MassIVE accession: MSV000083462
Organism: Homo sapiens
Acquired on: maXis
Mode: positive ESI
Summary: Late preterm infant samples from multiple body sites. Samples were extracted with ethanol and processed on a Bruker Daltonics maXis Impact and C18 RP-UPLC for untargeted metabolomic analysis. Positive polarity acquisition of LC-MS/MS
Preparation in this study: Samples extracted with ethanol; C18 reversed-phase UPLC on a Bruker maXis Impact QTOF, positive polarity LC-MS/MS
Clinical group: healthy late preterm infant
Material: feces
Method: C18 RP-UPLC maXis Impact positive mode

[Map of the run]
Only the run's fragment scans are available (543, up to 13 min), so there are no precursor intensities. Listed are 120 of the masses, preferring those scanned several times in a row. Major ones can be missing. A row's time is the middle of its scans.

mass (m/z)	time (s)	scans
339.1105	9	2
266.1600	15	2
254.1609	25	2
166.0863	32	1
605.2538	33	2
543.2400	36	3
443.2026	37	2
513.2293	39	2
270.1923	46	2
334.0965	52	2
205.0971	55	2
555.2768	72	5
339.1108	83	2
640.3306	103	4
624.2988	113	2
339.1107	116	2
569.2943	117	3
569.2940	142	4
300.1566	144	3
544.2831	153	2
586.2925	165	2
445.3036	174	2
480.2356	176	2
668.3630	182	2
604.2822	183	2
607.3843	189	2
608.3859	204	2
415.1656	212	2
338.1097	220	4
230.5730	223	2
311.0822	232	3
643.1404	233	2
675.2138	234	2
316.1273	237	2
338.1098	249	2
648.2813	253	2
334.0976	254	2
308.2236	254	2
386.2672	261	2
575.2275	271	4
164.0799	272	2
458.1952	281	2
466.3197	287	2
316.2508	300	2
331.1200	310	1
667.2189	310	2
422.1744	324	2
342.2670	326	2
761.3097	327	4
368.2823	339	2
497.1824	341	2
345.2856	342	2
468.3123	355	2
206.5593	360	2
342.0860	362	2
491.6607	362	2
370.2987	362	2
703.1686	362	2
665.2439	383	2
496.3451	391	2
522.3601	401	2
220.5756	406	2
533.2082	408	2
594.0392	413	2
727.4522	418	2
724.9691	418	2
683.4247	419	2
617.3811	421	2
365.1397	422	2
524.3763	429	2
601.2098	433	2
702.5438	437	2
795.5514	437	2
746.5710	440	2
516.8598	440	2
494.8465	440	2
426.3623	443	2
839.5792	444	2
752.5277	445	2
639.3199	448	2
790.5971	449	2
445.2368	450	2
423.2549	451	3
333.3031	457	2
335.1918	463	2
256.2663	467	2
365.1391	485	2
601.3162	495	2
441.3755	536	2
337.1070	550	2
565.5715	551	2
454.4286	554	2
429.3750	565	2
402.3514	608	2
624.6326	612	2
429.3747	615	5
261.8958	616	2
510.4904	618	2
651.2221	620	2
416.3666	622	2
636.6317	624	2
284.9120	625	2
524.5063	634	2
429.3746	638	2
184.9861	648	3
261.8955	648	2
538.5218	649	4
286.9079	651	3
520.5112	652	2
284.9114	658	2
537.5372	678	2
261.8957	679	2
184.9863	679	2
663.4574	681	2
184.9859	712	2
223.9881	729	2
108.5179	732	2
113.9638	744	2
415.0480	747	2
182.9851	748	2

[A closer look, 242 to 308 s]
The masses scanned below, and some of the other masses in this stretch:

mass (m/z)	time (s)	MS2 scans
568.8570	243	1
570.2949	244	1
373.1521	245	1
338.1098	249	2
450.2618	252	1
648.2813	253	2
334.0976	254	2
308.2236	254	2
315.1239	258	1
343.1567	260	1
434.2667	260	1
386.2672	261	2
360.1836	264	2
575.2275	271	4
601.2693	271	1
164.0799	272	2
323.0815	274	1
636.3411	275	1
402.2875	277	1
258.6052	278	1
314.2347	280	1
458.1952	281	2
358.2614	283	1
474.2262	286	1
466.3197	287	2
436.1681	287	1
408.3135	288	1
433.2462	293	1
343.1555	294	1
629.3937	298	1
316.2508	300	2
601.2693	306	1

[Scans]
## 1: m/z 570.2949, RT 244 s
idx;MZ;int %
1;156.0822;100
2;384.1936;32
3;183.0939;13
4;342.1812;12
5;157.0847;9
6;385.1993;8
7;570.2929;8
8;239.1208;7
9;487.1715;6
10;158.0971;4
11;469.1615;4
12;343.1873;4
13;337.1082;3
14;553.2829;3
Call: Ion formula probably C29H40N5O7+. (p = 0.60). Class: Carboxylic acids and derivatives.
Annotated peaks:
  156.0822 C11H10N+
  158.0971 C11H12N+
  183.0939 C12H11N2+
  239.1208 C15H15N2O+
  570.2929 C29H40N5O7+ (precursor)

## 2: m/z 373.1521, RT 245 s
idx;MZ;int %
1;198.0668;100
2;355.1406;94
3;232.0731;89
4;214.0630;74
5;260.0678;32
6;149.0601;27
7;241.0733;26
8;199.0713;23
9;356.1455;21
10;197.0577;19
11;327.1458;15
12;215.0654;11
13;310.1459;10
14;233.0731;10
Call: Composition C18H21N4O5+; not identified further. (p = 0.98). Class: Carboxylic acids and derivatives.
Annotated peaks:
  149.0601 C9H9O2+
  197.0577 C8H9N2O4+
  198.0668 C11H8N3O+
  214.0630 C11H8N3O2+
  232.0731 C11H10N3O3+
  233.0731 C15H9N2O+
  241.0733 C12H9N4O2+
  260.0678 C12H10N3O4+
  327.1458 C17H19N4O3+ (loss of CH2O2)
  355.1406 C18H19N4O4+ (loss of H2O)

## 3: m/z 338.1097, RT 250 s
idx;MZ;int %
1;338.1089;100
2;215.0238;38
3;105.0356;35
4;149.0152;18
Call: Ion formula probably C18H18NaO5+. What was isolated is the M+1 isotope of that ion.

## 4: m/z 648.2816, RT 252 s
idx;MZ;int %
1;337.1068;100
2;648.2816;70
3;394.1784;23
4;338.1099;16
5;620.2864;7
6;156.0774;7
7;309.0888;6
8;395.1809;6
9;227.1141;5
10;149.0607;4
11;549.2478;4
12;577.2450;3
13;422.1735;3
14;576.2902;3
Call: Tentative formulas, best first: C31H42N3O12+, score 0.20.

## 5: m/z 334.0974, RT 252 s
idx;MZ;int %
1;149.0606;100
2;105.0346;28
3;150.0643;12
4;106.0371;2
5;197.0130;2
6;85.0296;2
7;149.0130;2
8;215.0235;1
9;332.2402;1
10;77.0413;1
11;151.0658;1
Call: Unknown.

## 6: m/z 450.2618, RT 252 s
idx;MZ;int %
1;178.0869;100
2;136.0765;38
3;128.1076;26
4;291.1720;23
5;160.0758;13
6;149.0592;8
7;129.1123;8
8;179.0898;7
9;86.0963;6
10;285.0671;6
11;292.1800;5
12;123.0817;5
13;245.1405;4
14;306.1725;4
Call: C23H36N3O6+; most likely C23H35N3O6 as [M+H]+. No structure assigned. (p = 0.85).
Annotated peaks:
  86.0963 C5H12N+
  123.0817 C8H11O+
  128.1076 C7H14NO+
  136.0765 C8H10NO+
  149.0592 C9H9O2+
  160.0758 C10H10NO+
  178.0869 C10H12NO2+
  245.1405 C12H21O5+
  291.1720 C16H23N2O3+
  306.1725 C17H24NO4+

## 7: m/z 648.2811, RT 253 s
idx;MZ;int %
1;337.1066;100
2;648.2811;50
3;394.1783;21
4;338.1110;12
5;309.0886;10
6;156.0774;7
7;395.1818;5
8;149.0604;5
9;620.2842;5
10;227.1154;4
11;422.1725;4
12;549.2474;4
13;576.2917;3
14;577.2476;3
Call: Tentative formulas, best first: C29H47NO13P+, score 0.12.

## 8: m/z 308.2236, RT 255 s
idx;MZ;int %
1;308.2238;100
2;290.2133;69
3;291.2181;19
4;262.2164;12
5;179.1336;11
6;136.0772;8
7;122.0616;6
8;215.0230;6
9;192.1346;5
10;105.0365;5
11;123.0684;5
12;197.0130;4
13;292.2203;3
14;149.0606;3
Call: C18H30NO3+; most likely C18H29NO3 as [M+H]+. No structure assigned. (p = 0.98). Class: Pyridines and derivatives.
Annotated peaks:
  122.0616 C7H8NO+
  136.0772 C8H10NO+
  149.0606 C9H9O2+
  262.2164 C17H28NO+ (loss of CH2O2)
  290.2133 C18H28NO2+ (loss of H2O)
  308.2238 C18H30NO3+ (precursor)

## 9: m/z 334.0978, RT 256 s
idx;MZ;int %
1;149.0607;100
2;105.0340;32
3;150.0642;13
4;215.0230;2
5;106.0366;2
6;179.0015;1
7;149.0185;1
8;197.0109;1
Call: Not annotated.

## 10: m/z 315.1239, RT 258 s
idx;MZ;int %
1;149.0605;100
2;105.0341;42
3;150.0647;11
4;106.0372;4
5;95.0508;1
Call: [M+H]+ of C18H18O5; best candidate, uncertain: Diethylene glycol dibenzoate, O=C(OCCOCCOC(=O)c1ccccc1)c1ccccc1. (p = 0.56).
Chance of each structure for C18H18O5 [M+H]+:
  Diethylene glycol dibenzoate, O=C(OCCOCCOC(=O)c1ccccc1)c1ccccc1: 0.56
  something else: 0.44
Annotated peaks:
  105.0341 C7H5O+
  149.0605 C9H9O2+

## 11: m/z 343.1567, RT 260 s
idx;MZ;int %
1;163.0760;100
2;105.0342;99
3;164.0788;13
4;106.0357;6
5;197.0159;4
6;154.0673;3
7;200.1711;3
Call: [M+H]+ of C20H22O5; best candidate, uncertain: Di(propylene glycol) dibenzoate, CC(COCC(C)OC(=O)c1ccccc1)OC(=O)c1ccccc1. (p = 0.61). Class: Benzene and substituted derivatives.
Chance of each structure for C20H22O5 [M+H]+:
  Di(propylene glycol) dibenzoate, CC(COCC(C)OC(=O)c1ccccc1)OC(=O)c1ccccc1: 0.61
  2-(2-benzoyloxypropoxy)propyl benzoate, CC(COC(=O)c1ccccc1)OCC(C)OC(=O)c1ccccc1: 0.11
  3-(3-benzoyloxypropoxy)propyl benzoate, O=C(OCCCOCCCOC(=O)c1ccccc1)c1ccccc1: 0.10
  2-(1-benzoyloxypropan-2-yloxy)propyl benzoate, CC(COC(=O)c1ccccc1)OC(C)COC(=O)c1ccccc1: 0.09
  something else: 0.09
Annotated peaks:
  105.0342 C7H5O+
  163.0760 C10H11O2+

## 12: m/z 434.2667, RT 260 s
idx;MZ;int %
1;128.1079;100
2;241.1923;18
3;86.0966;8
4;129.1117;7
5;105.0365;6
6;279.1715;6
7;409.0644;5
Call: C23H36N3O5+; most likely C23H35N3O5 as [M+H]+. No structure assigned. A better scan would help confirm this. (p = 0.78).
Annotated peaks:
  86.0966 C5H12N+
  128.1079 C7H14NO+
  241.1923 C13H25N2O2+
  279.1715 C15H23N2O3+

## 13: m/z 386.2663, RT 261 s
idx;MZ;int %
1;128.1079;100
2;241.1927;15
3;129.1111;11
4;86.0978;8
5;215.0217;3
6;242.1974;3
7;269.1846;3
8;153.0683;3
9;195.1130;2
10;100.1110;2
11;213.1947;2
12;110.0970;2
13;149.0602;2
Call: C19H36N3O5+; most likely C19H35N3O5 as [M+H]+. No structure assigned. (p = 0.74).
Annotated peaks:
  86.0978 C5H12N+
  128.1079 C7H14NO+
  241.1927 C13H25N2O2+

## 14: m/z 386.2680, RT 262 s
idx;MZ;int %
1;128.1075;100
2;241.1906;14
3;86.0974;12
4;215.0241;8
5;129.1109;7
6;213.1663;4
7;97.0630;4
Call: C19H36N3O5+; most likely C19H35N3O5 as [M+H]+. No structure assigned. (p = 0.74).
Annotated peaks:
  86.0974 C5H12N+
  128.1075 C7H14NO+
  213.1663 C16H21+
  241.1906 C13H25N2O2+

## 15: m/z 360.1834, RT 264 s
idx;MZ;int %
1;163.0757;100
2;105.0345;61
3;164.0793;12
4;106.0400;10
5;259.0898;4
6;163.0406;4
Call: [M+NH4]+ of C20H22O5; best candidate, uncertain: Di(propylene glycol) dibenzoate, CC(COCC(C)OC(=O)c1ccccc1)OC(=O)c1ccccc1. (p = 0.63).
Chance of each structure for C20H22O5 [M+NH4]+:
  Di(propylene glycol) dibenzoate, CC(COCC(C)OC(=O)c1ccccc1)OC(=O)c1ccccc1: 0.63
  2-(2-benzoyloxypropoxy)propyl benzoate, CC(COC(=O)c1ccccc1)OCC(C)OC(=O)c1ccccc1: 0.14
  2-(1-benzoyloxypropan-2-yloxy)propyl benzoate, CC(COC(=O)c1ccccc1)OC(C)COC(=O)c1ccccc1: 0.06
  3-(3-benzoyloxypropoxy)propyl benzoate, O=C(OCCCOCCCOC(=O)c1ccccc1)c1ccccc1: 0.04
  something else: 0.13
Annotated peaks:
  105.0345 C7H5O+
  163.0757 C10H11O2+

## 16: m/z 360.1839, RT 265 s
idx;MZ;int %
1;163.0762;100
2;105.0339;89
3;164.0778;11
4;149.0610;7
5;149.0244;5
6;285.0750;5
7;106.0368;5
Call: [M+NH4]+ of C20H22O5; best candidate, uncertain: Di(propylene glycol) dibenzoate, CC(COCC(C)OC(=O)c1ccccc1)OC(=O)c1ccccc1. (p = 0.63). Class: Benzene and substituted derivatives.
Chance of each structure for C20H22O5 [M+NH4]+:
  Di(propylene glycol) dibenzoate, CC(COCC(C)OC(=O)c1ccccc1)OC(=O)c1ccccc1: 0.63
  2-(2-benzoyloxypropoxy)propyl benzoate, CC(COC(=O)c1ccccc1)OCC(C)OC(=O)c1ccccc1: 0.14
  2-(1-benzoyloxypropan-2-yloxy)propyl benzoate, CC(COC(=O)c1ccccc1)OC(C)COC(=O)c1ccccc1: 0.06
  3-(3-benzoyloxypropoxy)propyl benzoate, O=C(OCCCOCCCOC(=O)c1ccccc1)c1ccccc1: 0.04
  something else: 0.13
Annotated peaks:
  105.0339 C7H5O+
  149.0244 C8H5O3+
  149.0610 C9H9O2+
  163.0762 C10H11O2+

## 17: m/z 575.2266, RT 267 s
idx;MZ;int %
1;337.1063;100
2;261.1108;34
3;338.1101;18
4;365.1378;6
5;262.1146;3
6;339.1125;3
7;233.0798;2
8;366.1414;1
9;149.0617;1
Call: Ion formula probably C31H36NaO9+. (p = 0.60)

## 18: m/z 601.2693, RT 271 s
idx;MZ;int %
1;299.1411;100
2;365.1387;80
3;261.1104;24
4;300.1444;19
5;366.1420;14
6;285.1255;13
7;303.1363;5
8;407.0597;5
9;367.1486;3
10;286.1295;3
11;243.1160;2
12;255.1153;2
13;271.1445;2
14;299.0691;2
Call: C33H37N4O7+; most likely C33H36N4O7 as [M+H]+. No structure assigned. (p = 0.72).
Chance of each structure for C33H36N4O7 [M+H]+:
  C=CC1=C(C)C(=Cc2[nH]c(Cc3[nH]c(C=C4NC(=O)C(C)=C4C=C)c(C)c3CCC(=O)O)c(CCC(=O)O)c2C)[NH+]([O-])C1=O: 0.10
  C=CC1=C(C)C(=Cc2[nH]c(Cc3[nH]c(C=C4NC(=O)C(C)=C4C4CO4)c(C)c3CCC(=O)O)c(CCC(=O)O)c2C)NC1=O (in silico): 0.07
  C=CC1=C(C)C(=O)NC1=Cc1[nH]c(Cc2[nH]c(C=C3NC(=O)C(C4CO4)=C3C)c(C)c2CCC(=O)O)c(CCC(=O)O)c1C (in silico): 0.03
  something else: 0.80
Annotated peaks:
  407.0597 C19H11N4O7+

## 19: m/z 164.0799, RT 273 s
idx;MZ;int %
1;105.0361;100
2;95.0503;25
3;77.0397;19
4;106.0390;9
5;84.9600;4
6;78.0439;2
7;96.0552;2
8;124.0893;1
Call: Composition C10H11O2+; not identified further. What was isolated is the M+1 isotope of that ion.

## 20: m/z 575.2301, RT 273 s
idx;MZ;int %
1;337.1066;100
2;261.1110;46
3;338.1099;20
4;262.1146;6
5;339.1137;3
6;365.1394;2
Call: Ion formula probably C31H36NaO9+. (p = 0.60)

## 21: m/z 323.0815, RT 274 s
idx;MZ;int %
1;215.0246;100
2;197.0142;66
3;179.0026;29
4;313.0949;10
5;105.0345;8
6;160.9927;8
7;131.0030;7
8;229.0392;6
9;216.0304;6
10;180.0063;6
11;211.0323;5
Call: Likely metal adduct ion. (p = 0.58)

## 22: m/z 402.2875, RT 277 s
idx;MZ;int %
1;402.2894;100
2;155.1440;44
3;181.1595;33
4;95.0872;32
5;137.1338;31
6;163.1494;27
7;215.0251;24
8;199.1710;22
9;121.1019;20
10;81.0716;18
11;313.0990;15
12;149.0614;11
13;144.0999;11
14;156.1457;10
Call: Composition C21H40NO6+; not identified further. A better scan would help confirm this. (p = 0.94).
Annotated peaks:
  81.0716 C6H9+
  95.0872 C7H11+
  121.1019 C9H13+
  137.1338 C10H17+
  149.0614 C9H9O2+
  155.1440 C10H19O+
  163.1494 C12H19+
  181.1595 C12H21O+
  199.1710 C12H23O2+
  402.2894 C21H40NO6+ (precursor)

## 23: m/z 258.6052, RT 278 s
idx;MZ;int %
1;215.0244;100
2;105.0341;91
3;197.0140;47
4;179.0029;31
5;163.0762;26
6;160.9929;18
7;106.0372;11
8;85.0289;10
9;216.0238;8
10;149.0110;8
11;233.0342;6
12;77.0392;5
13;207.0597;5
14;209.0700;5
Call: Unknown.

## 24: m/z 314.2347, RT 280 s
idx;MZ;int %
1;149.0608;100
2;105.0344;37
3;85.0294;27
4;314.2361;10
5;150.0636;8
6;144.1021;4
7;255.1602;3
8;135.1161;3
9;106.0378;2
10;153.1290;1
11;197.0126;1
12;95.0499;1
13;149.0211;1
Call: Ion formula probably C17H32NO4+. A better scan would help confirm this. (p = 0.90).
Annotated peaks:
  85.0294 C4H5O2+
  105.0344 C7H5O+
  149.0608 C9H9O2+
  314.2361 C17H32NO4+ (precursor)

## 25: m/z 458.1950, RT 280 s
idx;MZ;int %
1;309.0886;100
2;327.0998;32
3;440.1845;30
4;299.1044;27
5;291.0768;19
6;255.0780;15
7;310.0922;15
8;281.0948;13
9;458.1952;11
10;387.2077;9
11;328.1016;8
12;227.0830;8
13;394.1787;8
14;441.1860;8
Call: C23H28N3O7+; most likely C23H27N3O7 as [M+H]+. No structure assigned. (p = 0.93).
Annotated peaks:
  227.0830 C13H11N2O2+
  255.0780 C14H11N2O3+
  299.1044 C16H15N2O4+
  309.0886 C17H13N2O4+
  394.1787 C22H24N3O4+ (loss of CH2O2 + H2O)
  440.1845 C23H26N3O6+ (loss of H2O)
  458.1952 C23H28N3O7+ (precursor)

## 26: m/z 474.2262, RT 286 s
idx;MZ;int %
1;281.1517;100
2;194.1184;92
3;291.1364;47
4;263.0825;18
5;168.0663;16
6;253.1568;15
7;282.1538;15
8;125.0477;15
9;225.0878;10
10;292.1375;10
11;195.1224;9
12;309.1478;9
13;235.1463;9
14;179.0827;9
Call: Tentative formulas, best first: C24H32N3O7+, score 0.26.

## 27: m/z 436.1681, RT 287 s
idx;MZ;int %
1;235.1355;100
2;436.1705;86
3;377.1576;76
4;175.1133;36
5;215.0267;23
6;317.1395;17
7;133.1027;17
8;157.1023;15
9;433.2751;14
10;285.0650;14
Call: Tentative formulas, best first: C27H22N3O3+, score 0.13. Low-mass fragments fit 157.1023 C12H13+.

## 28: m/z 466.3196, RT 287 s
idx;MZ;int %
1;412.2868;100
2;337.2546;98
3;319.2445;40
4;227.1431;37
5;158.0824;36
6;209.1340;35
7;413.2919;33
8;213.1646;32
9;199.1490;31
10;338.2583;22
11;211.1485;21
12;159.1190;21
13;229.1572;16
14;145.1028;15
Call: C26H43NO6, [M+H]+: glycocholic acid or an isomer (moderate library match). CC(CCC(=O)NCC(=O)O)C1CCC2C3C(O)CC4CC(O)CCC4(C)C3CC(O)C12C. (Lipids and lipid-like molecules / Steroids and steroid derivatives).
Annotated peaks:
  145.1028 C11H13+
  158.0824 C7H12NO3+
  159.1190 C12H15+
  199.1490 C15H19+
  209.1340 C16H17+
  211.1485 C16H19+
  213.1646 C16H21+
  227.1431 C16H19O+
  319.2445 C24H31+
  337.2546 C24H33O+
  412.2868 C26H38NO3+ (loss of 3 H2O)

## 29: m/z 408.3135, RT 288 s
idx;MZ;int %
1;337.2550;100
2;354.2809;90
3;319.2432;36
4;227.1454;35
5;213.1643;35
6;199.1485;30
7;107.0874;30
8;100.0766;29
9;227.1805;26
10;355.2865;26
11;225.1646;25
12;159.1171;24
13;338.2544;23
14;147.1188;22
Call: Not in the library, but it fragments like glycocholic acid (CC(CCC(=O)NCC(=O)O)C1CCC2C3C(O)CC4CC(O)CCC4(C)C3CC(O)C12C) offset by -58.0055 = -C2H2O2. Likely C24H41NO4, observed as [M+H]+. The link is tentative.
Annotated peaks:
  100.0766 C5H10NO+
  107.0874 C8H11+
  147.1188 C11H15+
  159.1171 C12H15+
  199.1485 C15H19+
  213.1643 C16H21+
  319.2432 C24H31+
  337.2550 C24H33O+
  354.2809 C24H36NO+ (loss of 3 H2O)

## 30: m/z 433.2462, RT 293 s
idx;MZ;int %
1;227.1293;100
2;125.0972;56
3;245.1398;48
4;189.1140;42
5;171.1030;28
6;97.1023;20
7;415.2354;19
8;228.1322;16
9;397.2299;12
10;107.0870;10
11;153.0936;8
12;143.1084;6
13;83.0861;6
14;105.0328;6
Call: Ion formula probably C21H37O9+.
Annotated peaks:
  83.0861 C6H11+
  97.1023 C7H13+
  105.0328 C7H5O+
  107.0870 C8H11+
  125.0972 C8H13O+
  143.1084 C8H15O2+
  171.1030 C9H15O3+
  189.1140 C9H17O4+
  227.1293 C12H19O4+
  245.1398 C12H21O5+
  415.2354 C21H35O8+ (loss of H2O)

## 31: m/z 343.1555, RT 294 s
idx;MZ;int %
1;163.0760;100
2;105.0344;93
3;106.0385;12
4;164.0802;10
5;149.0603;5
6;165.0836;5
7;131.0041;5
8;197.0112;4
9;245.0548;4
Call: [M+H]+ of C20H22O5; best candidate, uncertain: Di(propylene glycol) dibenzoate, CC(COCC(C)OC(=O)c1ccccc1)OC(=O)c1ccccc1. (p = 0.60). Class: Benzene and substituted derivatives.
Chance of each structure for C20H22O5 [M+H]+:
  Di(propylene glycol) dibenzoate, CC(COCC(C)OC(=O)c1ccccc1)OC(=O)c1ccccc1: 0.60
  2-(2-benzoyloxypropoxy)propyl benzoate, CC(COC(=O)c1ccccc1)OCC(C)OC(=O)c1ccccc1: 0.11
  3-(3-benzoyloxypropoxy)propyl benzoate, O=C(OCCCOCCCOC(=O)c1ccccc1)c1ccccc1: 0.10
  2-(1-benzoyloxypropan-2-yloxy)propyl benzoate, CC(COC(=O)c1ccccc1)OC(C)COC(=O)c1ccccc1: 0.09
  something else: 0.10
Annotated peaks:
  105.0344 C7H5O+
  149.0603 C9H9O2+
  163.0760 C10H11O2+

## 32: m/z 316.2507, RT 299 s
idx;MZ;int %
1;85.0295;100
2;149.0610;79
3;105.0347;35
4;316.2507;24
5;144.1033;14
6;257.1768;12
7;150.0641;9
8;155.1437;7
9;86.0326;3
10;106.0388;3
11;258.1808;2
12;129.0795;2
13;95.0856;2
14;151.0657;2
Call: CAR 10:0, C17H33NO4, [M+H]+; acylcarnitine by its class-specific fragments.
Annotated peaks:
  85.0295 C4H5O2+
  105.0347 C7H5O+
  144.1033 C7H14NO2+
  149.0610 C9H9O2+
  155.1437 C10H19O+
  257.1768 C14H25O4+ (loss of C3H9N)
  316.2507 C17H34NO4+ (precursor)

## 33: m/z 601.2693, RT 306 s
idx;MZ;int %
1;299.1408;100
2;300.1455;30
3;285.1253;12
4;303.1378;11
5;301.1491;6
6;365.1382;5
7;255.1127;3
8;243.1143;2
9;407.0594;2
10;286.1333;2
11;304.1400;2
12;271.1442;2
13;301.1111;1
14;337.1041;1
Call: C33H37N4O7+; most likely C33H36N4O7 as [M+H]+. No structure assigned. (p = 0.95). Class: Tetrapyrroles and derivatives.
Annotated peaks:
  285.1253 C16H17N2O3+
  299.1408 C17H19N2O3+

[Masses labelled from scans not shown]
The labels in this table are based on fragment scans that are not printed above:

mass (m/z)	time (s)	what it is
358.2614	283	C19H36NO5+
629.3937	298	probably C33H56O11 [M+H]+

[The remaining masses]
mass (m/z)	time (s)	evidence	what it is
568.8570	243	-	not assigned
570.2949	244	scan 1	tentatively C29H40N5O7+
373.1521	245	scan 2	C18H21N4O5+
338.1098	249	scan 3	perhaps an isotope peak of C18H18NaO5+
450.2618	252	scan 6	probably C23H35N3O6 [M+H]+
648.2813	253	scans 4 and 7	not assigned
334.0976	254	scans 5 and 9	not assigned
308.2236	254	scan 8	probably C18H29NO3 [M+H]+
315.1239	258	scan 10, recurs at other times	tentatively Diethylene glycol dibenzoate, C18H18O5 [M+H]+, usually a lab contaminant (perhaps background, or a peak's tail)
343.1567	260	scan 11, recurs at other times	tentatively Di(propylene glycol) dibenzoate, C20H22O5 [M+H]+, usually a lab contaminant (perhaps background, or a peak's tail)
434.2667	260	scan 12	probably C23H35N3O5 [M+H]+
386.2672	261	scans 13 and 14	probably C19H35N3O5 [M+H]+
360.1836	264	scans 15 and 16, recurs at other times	tentatively Di(propylene glycol) dibenzoate, C20H22O5 [M+NH4]+, usually a lab contaminant (perhaps background, or a peak's tail)
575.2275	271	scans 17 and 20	tentatively C31H36NaO9+
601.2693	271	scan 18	probably C33H36N4O7 [M+H]+
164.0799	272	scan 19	perhaps an isotope peak of C10H11O2+
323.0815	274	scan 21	probably a metal adduct ion
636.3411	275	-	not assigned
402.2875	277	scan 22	probably C21H40NO6+
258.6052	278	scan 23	not assigned
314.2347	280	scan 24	tentatively C17H32NO4+
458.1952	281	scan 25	probably C23H27N3O7 [M+H]+
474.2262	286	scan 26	not assigned
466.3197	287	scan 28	tentatively glycocholic acid or an isomer, C26H43NO6 [M+H]+
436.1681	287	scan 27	not assigned
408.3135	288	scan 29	probably C24H41NO4 [M+H]+
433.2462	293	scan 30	tentatively C21H37O9+
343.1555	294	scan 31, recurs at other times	tentatively Di(propylene glycol) dibenzoate, C20H22O5 [M+H]+, usually a lab contaminant (perhaps background, or a peak's tail)
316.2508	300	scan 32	CAR 10:0, C17H33NO4 [M+H]+
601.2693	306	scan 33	probably C33H36N4O7 [M+H]+